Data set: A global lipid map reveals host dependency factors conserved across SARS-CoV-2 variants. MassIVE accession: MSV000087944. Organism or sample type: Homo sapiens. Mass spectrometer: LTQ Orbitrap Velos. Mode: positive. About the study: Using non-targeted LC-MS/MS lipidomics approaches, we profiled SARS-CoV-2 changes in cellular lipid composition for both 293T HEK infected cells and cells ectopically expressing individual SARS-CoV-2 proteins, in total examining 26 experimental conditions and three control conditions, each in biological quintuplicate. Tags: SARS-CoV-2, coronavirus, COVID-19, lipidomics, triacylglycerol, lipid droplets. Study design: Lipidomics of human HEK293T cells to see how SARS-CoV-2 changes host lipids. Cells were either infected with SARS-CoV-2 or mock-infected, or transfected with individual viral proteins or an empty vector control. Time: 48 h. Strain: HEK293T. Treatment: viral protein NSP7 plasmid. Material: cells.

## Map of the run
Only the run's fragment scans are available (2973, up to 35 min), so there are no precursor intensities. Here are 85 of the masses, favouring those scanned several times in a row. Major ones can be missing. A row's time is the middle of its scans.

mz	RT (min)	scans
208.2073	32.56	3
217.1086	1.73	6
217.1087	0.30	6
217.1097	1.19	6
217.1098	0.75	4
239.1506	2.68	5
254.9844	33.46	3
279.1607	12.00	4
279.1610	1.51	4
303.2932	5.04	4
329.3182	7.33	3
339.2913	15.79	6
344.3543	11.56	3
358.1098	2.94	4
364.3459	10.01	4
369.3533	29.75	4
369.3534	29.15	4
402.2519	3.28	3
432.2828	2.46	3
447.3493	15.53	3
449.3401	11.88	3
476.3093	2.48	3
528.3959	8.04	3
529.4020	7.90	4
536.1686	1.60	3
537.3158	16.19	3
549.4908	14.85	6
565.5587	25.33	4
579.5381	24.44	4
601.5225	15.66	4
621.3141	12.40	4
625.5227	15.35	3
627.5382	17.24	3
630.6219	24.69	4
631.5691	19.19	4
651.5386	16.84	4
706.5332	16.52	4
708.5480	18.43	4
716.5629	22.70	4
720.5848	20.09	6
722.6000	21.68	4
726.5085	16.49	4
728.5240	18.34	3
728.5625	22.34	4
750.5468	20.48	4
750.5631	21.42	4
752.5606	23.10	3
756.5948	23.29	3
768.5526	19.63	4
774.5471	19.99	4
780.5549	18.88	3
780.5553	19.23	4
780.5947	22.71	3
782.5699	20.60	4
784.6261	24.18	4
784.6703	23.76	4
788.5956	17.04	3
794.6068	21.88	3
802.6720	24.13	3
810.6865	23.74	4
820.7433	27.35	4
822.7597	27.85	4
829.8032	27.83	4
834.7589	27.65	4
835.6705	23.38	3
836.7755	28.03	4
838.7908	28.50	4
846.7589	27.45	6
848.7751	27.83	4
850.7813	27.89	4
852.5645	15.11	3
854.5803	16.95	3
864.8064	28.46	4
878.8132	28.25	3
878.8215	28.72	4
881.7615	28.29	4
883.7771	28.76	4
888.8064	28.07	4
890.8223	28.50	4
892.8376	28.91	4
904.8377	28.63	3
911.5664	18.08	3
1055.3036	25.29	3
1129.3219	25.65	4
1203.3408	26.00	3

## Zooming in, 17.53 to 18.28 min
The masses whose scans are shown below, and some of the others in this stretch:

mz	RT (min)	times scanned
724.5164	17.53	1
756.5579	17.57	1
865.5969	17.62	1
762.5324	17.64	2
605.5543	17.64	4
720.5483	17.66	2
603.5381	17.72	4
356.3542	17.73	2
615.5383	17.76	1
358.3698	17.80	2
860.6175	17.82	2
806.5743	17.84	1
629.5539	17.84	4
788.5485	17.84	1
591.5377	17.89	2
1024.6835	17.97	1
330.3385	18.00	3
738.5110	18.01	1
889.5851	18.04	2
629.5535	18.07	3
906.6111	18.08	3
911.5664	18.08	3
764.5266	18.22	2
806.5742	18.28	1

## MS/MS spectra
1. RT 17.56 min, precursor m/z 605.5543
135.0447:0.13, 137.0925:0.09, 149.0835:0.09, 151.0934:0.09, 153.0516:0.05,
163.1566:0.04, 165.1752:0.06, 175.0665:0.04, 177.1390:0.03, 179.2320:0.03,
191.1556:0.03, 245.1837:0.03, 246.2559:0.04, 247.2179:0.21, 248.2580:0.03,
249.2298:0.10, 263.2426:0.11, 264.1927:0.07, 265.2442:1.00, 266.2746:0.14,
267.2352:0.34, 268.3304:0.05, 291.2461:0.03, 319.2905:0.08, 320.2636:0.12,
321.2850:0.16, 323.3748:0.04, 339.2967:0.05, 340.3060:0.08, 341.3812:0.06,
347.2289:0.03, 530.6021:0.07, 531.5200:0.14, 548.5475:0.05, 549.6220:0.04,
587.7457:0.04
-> Ion formula probably C39H73O4+. This scan alone may not settle the call. Much of the strong signal is not assigned to this ion.

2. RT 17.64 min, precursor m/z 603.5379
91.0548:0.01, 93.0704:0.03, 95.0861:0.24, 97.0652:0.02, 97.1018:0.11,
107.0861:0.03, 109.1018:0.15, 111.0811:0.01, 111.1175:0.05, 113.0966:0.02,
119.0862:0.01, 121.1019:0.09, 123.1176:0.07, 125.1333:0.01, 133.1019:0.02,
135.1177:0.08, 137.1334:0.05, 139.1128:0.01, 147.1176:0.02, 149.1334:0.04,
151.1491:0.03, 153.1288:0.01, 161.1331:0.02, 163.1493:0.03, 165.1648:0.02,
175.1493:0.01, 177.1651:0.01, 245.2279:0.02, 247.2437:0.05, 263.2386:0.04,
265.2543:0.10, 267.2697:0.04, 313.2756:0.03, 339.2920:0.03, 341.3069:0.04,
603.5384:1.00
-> C39H71O4+; most likely C39H72O5 as [M+H-H2O]+. No structure assigned.
Peak assignments:
m/z 91.0548 C7H7+
m/z 93.0704 C7H9+
m/z 95.0861 C7H11+
m/z 97.0652 C6H9O+
m/z 97.1018 C7H13+
m/z 107.0861 C8H11+
m/z 109.1018 C8H13+
m/z 111.0811 C7H11O+
m/z 111.1175 C8H15+
m/z 113.0966 C7H13O+
m/z 119.0862 C9H11+
m/z 121.1019 C9H13+
m/z 123.1176 C9H15+
m/z 125.1333 C9H17+
m/z 133.1019 C10H13+
m/z 135.1177 C10H15+
m/z 137.1334 C10H17+
m/z 139.1128 C9H15O+
m/z 147.1176 C11H15+
m/z 149.1334 C11H17+
m/z 151.1491 C11H19+
m/z 153.1288 C10H17O+
m/z 161.1331 C12H17+
m/z 163.1493 C12H19+
m/z 165.1648 C12H21+
m/z 175.1493 C13H19+
m/z 177.1651 C13H21+
m/z 245.2279 C18H29+
m/z 247.2437 C18H31+
m/z 263.2386 C18H31O+
m/z 265.2543 C18H33O+
m/z 267.2697 C18H35O+
m/z 313.2756 C19H37O3+
m/z 339.2920 C21H39O3+
m/z 341.3069 C21H41O3+
m/z 603.5384 precursor

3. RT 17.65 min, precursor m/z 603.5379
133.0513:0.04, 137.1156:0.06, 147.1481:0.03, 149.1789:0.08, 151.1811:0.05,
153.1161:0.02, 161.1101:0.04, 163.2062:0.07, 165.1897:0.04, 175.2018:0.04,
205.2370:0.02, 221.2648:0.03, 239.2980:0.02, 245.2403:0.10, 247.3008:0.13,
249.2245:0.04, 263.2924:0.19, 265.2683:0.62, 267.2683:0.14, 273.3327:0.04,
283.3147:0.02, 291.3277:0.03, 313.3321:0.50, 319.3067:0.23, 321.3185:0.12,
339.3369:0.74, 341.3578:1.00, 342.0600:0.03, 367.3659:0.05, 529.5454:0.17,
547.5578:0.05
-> Ion formula probably C39H71O4+. Much of the strong signal is not assigned to this ion.

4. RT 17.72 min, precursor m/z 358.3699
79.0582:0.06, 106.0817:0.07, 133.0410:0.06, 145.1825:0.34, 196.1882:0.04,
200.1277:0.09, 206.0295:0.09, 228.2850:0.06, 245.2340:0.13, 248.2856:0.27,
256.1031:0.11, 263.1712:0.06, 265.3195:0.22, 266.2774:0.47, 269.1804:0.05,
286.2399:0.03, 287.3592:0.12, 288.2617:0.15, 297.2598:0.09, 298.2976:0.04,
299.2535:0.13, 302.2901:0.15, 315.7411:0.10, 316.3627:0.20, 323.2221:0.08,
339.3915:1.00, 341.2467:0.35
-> Ion formula probably C22H48NO2+.

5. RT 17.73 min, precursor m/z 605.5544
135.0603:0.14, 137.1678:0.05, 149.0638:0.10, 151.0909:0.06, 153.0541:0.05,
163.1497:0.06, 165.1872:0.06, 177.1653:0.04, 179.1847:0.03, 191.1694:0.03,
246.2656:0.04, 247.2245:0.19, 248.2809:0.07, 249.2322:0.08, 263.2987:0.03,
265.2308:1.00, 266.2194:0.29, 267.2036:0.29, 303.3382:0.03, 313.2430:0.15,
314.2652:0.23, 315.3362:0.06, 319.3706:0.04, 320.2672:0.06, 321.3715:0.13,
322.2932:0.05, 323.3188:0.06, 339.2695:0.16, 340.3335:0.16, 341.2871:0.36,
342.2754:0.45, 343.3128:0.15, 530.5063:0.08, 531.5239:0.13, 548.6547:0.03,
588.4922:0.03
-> Composition C39H73O4+; not identified further. This scan alone may not settle the call. Much of the strong signal is not assigned to this ion.

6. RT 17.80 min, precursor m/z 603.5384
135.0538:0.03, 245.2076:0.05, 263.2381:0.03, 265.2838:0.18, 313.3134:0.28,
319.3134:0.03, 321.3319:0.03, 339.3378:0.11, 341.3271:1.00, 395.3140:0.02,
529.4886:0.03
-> Ion formula probably C39H71O4+. This scan alone may not settle the call. Much of the strong signal is not assigned to this ion.

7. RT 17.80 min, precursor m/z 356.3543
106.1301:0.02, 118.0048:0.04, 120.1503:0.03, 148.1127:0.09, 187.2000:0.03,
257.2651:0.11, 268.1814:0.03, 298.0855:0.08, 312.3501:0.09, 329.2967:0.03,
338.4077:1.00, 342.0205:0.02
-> Composition C22H46NO2+; not identified further. Much of the strong signal is not assigned to this ion.

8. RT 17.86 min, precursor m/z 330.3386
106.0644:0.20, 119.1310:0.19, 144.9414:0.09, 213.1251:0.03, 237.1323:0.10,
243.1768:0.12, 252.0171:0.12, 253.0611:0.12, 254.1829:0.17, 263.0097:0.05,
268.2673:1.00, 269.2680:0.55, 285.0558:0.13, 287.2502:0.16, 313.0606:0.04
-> Ion formula probably C20H44NO2+. Much of the strong signal is not assigned to this ion.

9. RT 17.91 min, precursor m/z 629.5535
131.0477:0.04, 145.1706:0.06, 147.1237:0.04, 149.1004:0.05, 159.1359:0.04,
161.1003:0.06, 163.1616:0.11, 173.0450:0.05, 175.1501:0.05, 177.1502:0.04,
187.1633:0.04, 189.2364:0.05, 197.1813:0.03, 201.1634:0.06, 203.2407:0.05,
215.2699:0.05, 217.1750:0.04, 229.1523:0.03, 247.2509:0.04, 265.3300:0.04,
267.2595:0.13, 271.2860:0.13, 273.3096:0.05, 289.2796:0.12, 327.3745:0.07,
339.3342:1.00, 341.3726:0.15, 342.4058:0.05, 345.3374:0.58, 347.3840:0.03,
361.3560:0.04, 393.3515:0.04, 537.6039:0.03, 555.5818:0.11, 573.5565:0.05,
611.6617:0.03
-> Composition C41H73O4+; not identified further. This scan alone may not settle the call. Much of the strong signal is not assigned to this ion.

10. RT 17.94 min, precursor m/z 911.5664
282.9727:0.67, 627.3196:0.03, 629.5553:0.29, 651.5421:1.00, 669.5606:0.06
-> Ion formula probably C47H85NaO13P+. This scan alone may not settle the call.

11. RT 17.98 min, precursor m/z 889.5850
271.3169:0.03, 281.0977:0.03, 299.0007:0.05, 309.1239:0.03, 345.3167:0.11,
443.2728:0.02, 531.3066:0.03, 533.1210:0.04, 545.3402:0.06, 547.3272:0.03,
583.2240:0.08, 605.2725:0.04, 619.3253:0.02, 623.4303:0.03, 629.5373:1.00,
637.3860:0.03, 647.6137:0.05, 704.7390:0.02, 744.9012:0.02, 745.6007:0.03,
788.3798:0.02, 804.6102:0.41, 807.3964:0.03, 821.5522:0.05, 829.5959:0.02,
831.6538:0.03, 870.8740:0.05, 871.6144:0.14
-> Tentatively the lipid PI 38:3 (C47H85O13P, [M+H]+). This scan alone may not settle the call.
Peak assignments:
m/z 345.3167 C24H41O+
m/z 629.5373 C37H73O7+

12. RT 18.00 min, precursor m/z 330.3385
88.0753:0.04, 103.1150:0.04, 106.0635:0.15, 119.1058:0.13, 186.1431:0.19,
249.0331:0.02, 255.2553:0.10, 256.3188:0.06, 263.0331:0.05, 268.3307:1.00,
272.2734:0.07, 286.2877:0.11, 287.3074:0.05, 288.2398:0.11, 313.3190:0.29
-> C20H44NO2+; most likely C20H40O2 as [M+NH4]+. No structure assigned. Much of the strong signal is not assigned to this ion.

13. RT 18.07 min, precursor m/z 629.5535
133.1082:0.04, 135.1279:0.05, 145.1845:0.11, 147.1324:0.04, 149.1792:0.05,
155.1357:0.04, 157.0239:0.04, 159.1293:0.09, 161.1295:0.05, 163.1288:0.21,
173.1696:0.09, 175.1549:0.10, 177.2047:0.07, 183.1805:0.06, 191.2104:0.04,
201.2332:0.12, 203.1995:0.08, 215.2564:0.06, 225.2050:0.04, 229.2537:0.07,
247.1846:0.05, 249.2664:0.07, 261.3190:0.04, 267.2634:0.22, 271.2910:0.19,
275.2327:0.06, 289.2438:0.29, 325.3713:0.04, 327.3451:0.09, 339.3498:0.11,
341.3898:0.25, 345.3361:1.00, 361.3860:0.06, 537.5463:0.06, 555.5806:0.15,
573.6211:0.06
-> Ion formula probably C41H73O4+. Much of the strong signal is not assigned to this ion.

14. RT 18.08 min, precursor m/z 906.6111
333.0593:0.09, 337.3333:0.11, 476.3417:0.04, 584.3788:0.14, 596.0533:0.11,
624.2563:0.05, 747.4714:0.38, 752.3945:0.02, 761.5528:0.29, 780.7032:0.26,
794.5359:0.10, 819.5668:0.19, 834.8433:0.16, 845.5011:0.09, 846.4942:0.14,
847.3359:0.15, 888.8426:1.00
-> Ion formula probably C47H89NO13P+. Much of the strong signal is not assigned to this ion.

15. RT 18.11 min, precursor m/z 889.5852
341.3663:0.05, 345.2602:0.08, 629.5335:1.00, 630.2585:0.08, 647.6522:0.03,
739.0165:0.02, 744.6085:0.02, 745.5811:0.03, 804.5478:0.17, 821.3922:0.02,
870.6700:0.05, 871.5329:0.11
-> Tentatively the lipid PI 38:3 (C47H85O13P, [M+H]+). This scan alone may not settle the call.
Peak assignments:
m/z 345.2602 C26H33+
m/z 629.5335 C44H69O2+

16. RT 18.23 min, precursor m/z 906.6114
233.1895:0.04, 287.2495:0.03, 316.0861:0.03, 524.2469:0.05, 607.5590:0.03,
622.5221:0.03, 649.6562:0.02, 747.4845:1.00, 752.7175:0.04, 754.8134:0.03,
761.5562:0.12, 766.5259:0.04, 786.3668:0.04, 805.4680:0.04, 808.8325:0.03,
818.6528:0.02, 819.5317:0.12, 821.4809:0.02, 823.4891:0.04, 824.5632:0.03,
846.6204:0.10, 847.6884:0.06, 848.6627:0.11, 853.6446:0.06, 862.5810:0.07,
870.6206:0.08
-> Tentatively the lipid PI 38:3 (C47H85O13P, [M+NH4]+). This scan alone may not settle the call.
Peak assignments:
m/z 747.4845 C39H72O11P+ (loss of C8H17NO2)
m/z 761.5562 C38H82O12P+ (loss of C9H7NO)
m/z 819.5317 C42H78NO12P+•

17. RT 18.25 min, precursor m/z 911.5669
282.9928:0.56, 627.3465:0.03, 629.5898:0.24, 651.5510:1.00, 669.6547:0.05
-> This mass peaks at the same time as that of scan 11, and together they fit one molecule, C47H85O13P, as [M+H]+ there and [M+Na]+ here. The ion is then C47H85NaO13P+.

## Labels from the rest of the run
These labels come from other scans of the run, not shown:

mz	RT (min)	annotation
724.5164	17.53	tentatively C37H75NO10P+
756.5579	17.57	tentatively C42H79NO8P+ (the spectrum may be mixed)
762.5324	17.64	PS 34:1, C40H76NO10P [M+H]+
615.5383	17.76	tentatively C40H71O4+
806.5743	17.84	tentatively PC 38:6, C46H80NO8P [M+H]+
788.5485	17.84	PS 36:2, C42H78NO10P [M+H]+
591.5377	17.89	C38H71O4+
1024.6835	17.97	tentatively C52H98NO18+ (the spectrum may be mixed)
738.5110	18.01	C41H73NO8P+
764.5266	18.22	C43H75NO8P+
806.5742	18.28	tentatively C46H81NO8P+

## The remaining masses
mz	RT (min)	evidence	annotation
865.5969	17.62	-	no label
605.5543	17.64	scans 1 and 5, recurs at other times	tentatively C39H73O4+ (the spectrum may be mixed) (perhaps background, or a peak's tail)
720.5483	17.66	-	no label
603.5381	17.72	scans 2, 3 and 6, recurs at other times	probably C39H72O5 [M+H-H2O]+ (perhaps background, or a peak's tail)
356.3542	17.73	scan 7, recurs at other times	probably C22H46NO2+ (the spectrum may be mixed) (perhaps background, or a peak's tail)
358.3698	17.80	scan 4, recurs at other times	tentatively C22H48NO2+ (perhaps background, or a peak's tail)
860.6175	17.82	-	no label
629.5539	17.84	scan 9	probably C41H73O4+ (the spectrum may be mixed)
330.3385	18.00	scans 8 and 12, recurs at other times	probably C20H40O2 [M+NH4]+ (the spectrum may be mixed) (perhaps background, or a peak's tail)
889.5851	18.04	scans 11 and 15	tentatively PI 38:3, C47H85O13P [M+H]+
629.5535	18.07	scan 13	tentatively C41H73O4+ (the spectrum may be mixed)
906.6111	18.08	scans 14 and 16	tentatively PI 38:3, C47H85O13P [M+NH4]+
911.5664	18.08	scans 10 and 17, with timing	probably [M+Na]+ of the molecule that gives 889.5851 (tentatively PI 38:3)

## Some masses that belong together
- At 18.04 min, 2 masses probably come from one molecule, tentatively PI 38:3 (C47H85O13P): 889.5851 [M+H]+ and 911.5664 [M+Na]+.